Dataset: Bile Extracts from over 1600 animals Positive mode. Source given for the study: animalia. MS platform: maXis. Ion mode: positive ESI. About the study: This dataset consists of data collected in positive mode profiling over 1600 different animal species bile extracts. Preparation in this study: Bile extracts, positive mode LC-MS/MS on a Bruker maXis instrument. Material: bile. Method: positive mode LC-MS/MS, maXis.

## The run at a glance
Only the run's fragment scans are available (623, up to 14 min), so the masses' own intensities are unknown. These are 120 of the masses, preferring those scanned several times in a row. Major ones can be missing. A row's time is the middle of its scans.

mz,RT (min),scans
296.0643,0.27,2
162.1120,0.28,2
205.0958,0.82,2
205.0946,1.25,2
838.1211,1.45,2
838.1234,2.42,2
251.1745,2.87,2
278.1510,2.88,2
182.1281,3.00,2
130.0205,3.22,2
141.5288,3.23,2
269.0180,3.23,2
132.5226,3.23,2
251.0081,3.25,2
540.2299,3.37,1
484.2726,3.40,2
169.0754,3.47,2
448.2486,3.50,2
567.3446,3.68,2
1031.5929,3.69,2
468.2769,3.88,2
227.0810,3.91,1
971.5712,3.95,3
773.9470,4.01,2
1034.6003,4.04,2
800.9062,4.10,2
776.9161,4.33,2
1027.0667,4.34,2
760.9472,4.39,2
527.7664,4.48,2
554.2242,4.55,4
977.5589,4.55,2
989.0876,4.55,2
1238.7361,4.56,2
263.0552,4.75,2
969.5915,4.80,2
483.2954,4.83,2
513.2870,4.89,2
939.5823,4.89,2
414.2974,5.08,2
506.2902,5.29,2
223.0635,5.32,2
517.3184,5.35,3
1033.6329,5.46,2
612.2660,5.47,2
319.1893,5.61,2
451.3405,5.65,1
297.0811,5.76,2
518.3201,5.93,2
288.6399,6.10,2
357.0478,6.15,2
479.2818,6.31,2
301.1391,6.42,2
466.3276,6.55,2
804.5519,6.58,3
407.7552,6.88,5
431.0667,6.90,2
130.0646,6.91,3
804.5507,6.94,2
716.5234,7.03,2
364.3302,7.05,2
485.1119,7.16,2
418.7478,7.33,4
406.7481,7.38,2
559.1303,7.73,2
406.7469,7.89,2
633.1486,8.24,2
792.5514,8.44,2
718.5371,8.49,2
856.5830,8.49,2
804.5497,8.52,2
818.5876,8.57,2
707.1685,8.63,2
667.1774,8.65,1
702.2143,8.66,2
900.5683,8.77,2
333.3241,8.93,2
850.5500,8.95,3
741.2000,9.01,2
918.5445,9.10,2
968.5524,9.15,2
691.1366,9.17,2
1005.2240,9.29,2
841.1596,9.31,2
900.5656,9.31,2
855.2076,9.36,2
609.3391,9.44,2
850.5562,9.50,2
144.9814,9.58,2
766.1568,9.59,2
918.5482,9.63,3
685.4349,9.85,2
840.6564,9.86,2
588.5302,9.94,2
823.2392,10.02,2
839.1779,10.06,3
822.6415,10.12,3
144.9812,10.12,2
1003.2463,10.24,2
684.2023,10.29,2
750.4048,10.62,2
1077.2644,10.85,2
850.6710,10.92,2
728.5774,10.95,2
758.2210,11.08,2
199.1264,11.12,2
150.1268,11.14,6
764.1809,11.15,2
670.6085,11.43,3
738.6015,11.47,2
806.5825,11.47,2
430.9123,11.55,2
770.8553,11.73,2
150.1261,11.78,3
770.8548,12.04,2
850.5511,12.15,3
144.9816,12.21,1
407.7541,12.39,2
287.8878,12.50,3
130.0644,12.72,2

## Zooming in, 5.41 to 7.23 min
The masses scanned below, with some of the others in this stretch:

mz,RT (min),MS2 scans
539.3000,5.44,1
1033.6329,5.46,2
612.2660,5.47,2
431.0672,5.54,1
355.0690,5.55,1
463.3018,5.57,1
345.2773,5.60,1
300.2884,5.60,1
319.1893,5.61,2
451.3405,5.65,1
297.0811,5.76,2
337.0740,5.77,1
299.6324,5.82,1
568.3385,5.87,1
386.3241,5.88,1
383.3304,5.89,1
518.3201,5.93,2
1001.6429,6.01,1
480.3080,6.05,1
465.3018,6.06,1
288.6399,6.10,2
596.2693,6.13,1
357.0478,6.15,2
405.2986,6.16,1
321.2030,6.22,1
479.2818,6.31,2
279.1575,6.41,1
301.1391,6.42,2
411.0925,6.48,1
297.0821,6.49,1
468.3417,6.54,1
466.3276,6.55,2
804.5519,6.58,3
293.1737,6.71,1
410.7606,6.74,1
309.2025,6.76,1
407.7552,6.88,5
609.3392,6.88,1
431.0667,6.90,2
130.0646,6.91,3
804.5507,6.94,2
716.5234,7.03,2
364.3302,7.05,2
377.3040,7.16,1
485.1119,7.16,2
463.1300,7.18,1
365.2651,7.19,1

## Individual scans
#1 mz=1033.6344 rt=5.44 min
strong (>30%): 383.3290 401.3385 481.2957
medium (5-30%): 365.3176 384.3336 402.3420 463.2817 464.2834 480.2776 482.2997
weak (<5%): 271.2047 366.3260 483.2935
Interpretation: Fragment formulas: 463.2817 C30H39O4+, 401.3385 C27H45O2+, 383.3290 C27H43O+, 365.3176 C27H41+, 271.2047 C19H27O+. Tentative composition C54H97O14S2+. (p = 0.57)

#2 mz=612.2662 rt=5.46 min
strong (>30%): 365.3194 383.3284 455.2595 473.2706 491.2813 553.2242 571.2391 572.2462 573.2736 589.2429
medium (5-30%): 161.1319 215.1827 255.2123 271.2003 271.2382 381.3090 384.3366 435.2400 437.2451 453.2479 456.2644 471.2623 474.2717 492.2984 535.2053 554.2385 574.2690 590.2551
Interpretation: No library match. Formula: undetermined. Small ions: 161.1319 C12H17+.

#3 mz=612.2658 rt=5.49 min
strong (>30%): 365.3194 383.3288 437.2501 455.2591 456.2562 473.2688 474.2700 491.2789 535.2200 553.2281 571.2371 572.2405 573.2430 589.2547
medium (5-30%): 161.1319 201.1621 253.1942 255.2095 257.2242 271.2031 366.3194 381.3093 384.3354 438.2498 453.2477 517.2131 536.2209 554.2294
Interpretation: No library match. Formula: undetermined. Small ions: 161.1319 C12H17+.

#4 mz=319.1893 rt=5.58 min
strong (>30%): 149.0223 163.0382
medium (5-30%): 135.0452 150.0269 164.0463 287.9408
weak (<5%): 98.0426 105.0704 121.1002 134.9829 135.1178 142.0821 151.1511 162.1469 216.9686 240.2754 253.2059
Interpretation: Tentative composition C19H27O4+. (p = 0.86)

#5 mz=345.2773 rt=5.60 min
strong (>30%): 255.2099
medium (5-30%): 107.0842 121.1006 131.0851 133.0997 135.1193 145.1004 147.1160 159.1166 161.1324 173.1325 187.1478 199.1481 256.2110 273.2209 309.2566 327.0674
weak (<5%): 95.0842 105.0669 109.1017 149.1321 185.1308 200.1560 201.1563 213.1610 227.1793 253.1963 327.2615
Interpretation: Assigned product ions: 255.2099 C19H27+, 173.1325 C13H17+. Composition C23H37O2+; not identified further. (p = 0.99).
Chance of each structure for C23H36O2 [M+H]+:
- CC(=O)C(C)C1CCC2C3CC=C4CC(O)CCC4(C)C3CCC12C 0.19
- other 0.81

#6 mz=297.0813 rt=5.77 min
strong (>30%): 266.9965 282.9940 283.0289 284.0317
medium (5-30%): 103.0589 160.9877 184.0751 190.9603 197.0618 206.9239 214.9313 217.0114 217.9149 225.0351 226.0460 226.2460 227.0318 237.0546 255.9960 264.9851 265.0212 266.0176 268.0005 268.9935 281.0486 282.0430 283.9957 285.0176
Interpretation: Likely siloxane background ion. A better scan would help confirm this. (p = 0.91)

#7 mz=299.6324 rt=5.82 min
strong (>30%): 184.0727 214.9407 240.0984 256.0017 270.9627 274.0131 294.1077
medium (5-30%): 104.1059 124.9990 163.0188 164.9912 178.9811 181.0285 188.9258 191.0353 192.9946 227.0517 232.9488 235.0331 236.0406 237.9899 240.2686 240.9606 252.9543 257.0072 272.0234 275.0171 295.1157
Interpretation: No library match. Formula: undetermined.

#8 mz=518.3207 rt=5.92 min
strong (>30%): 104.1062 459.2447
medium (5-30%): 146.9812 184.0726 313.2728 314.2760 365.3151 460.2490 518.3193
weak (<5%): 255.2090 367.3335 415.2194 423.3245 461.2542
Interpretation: Fragment formulas: 459.2447 C21H41NaO7P+, 313.2728 C19H37O3+, 146.9812 C2H5NaO4P+, 104.1062 C5H14NO+. Tentative: LPC 16:0 (C24H50NO7P, [M+Na]+).

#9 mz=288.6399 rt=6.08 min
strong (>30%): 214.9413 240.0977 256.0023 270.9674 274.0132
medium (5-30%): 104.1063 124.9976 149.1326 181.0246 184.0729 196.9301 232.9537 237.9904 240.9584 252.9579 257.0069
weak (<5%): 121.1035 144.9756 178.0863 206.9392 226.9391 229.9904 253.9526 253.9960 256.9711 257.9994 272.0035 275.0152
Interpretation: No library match. Formula: undetermined.

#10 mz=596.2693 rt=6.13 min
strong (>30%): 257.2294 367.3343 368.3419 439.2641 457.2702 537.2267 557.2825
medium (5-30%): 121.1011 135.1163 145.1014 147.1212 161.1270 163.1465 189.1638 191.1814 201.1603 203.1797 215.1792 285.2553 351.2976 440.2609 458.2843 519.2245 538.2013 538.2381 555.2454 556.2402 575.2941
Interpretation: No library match. Formula: undetermined. Small ions: 145.1014 C11H13+, 135.1163 C10H15+, 121.1011 C9H13+.

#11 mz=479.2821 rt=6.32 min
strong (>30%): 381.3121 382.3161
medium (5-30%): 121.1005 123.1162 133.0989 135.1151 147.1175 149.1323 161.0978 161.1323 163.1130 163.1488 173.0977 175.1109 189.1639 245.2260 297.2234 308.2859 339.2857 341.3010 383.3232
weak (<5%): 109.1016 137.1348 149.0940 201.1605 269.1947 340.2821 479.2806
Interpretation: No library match. Formula: undetermined. Small ions: 161.1323 C12H17+, 149.1323 C11H17+, 123.1162 C9H15+, 121.1005 C9H13+.

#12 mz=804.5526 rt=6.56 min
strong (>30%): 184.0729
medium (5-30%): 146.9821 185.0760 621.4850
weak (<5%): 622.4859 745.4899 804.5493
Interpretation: Lipid PC 38:7 (C46H78NO8P, [M+H]+); chains and positions are not fixed. (p = 0.94)

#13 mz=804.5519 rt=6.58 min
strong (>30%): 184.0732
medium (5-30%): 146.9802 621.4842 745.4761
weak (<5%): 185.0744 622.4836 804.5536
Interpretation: Assigned ions: 745.4761 C43H70O8P+, 622.4836 C40H64NO4+, 184.0732 C5H15NO4P+. Lipid PC 38:7 (C46H78NO8P, [M+H]+); chains and positions are not fixed. (p = 0.94)

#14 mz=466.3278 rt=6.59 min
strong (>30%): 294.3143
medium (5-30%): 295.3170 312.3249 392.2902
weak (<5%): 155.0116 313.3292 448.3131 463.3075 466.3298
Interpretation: Fragment formulas: 392.2902 C20H43NO4P+, 312.3249 C20H42NO+, 294.3143 C20H40N+. Ion C23H49NO6P+, likely [M+H]+ of C23H48NO6P; structure open. (p = 0.98).
Chance of each structure for C23H48NO6P [M+H]+:
- CCCCCCCCC=CCCCCCCCCNCCOP(=O)(O)OCC(O)CO (in silico) 0.09
- other 0.91

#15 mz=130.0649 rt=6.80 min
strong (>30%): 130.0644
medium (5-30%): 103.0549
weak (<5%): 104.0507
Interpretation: Tentative composition C9H8N+. A better scan would help confirm this. (p = 0.70)

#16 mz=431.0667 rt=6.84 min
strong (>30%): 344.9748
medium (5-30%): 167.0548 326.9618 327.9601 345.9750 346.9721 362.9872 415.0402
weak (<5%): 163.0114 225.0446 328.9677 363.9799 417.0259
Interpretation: Likely inorganic or metal-containing ion. (p = 0.80)

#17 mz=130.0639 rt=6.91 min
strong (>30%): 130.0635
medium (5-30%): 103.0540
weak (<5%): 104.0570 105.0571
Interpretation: Ion C9H8N+, likely [M+H]+ of C9H7N; structure open. (p = 0.72).
Chance of each structure for C9H7N [M+H]+:
- Isoquinoline, c1ccc2cnccc2c1 0.25
- other 0.75

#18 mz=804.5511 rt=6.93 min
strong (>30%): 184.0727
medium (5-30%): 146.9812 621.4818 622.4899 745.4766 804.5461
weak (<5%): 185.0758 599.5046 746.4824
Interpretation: Assigned ions: 621.4818 C34H70O7P+, 184.0727 C5H15NO4P+. Lipid PC 38:7 (C46H78NO8P, [M+H]+); chains and positions are not fixed. (p = 0.94)

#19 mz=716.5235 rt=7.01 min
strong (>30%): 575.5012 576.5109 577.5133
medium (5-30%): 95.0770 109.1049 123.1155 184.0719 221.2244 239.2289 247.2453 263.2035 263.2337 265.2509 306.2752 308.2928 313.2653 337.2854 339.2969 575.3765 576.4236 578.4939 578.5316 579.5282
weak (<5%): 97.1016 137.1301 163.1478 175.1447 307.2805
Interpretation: Fragment formulas: 576.5109 C33H71NO4P+, 575.5012 C37H67O4+, 337.2854 C18H42O3P+, 184.0719 C5H15NO4P+. Composition C39H75NO8P+; not identified further. (p = 0.99)

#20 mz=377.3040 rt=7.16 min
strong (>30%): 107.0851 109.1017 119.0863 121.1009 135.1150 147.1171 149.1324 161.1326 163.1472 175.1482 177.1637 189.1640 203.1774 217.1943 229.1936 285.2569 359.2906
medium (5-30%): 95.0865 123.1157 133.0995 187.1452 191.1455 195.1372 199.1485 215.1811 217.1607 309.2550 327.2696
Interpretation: Fragment formulas: 285.2569 C21H33+, 121.1009 C9H13+. C24H40O3, [M+H]+: COC(=O)CC(C)C1CCC2C3CCC4CC(O)CCC4(C)C3CCC12C or an isomer (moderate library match).

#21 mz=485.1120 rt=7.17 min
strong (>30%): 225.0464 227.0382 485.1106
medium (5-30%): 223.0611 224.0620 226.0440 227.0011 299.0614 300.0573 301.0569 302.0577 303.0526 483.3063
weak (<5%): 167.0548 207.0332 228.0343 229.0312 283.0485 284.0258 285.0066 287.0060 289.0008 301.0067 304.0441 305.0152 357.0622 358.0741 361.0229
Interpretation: Likely siloxane background ion. (p = 0.90)

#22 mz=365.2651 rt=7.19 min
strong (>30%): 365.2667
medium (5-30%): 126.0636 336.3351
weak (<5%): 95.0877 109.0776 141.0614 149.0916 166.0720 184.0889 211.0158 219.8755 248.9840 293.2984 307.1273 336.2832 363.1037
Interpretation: Tentative composition C20H38NaO4+. Another ion of the same compound would help confirm this.

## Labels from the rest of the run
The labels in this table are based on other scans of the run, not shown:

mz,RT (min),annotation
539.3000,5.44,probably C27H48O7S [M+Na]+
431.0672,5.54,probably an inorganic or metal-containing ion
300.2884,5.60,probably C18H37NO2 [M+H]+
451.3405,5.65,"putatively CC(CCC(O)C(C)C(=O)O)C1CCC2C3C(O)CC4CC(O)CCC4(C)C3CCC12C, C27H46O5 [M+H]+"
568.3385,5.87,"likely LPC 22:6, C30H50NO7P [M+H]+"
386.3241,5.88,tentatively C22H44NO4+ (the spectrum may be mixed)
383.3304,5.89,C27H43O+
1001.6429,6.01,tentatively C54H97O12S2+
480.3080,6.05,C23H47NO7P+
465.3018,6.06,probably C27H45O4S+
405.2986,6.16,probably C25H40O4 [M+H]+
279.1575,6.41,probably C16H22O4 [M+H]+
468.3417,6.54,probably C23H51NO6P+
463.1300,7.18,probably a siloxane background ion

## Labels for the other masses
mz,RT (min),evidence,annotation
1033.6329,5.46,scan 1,tentatively C54H97O14S2+
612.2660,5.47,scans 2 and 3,unassigned
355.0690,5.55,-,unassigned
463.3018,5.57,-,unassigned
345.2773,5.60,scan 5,C23H37O2+
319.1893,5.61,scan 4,tentatively C19H27O4+
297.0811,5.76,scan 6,probably a siloxane background ion
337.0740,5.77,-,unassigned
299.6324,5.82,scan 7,unassigned
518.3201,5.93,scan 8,"tentatively LPC 16:0 or an isomer, C24H50NO7P [M+Na]+"
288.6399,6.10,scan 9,unassigned
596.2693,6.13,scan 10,unassigned
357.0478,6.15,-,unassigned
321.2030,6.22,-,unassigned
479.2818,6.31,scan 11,unassigned
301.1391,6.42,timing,probably [M+Na]+ of the molecule that gives 279.1575 (C16H22O4)
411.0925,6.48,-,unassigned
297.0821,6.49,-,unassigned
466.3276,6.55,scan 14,probably C23H48NO6P [M+H]+
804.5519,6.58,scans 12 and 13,"PC 38:7, C46H78NO8P [M+H]+"
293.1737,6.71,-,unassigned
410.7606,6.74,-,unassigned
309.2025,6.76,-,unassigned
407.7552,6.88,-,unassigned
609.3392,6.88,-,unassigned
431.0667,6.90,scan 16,probably an inorganic or metal-containing ion
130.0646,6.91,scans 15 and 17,probably C9H7N [M+H]+
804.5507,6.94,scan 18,"PC 38:7, C46H78NO8P [M+H]+"
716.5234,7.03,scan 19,C39H75NO8P+
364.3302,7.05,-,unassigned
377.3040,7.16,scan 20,"tentatively COC(=O)CC(C)C1CCC2C3CCC4CC(O)CCC4(C)C3CCC12C or an isomer, C24H40O3 [M+H]+"
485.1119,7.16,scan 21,probably a siloxane background ion
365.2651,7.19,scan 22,tentatively C20H38NaO4+

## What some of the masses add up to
- At 6.41 min, 2 masses probably come from one molecule, C16H22O4: 279.1575 [M+H]+ and 301.1391 [M+Na]+.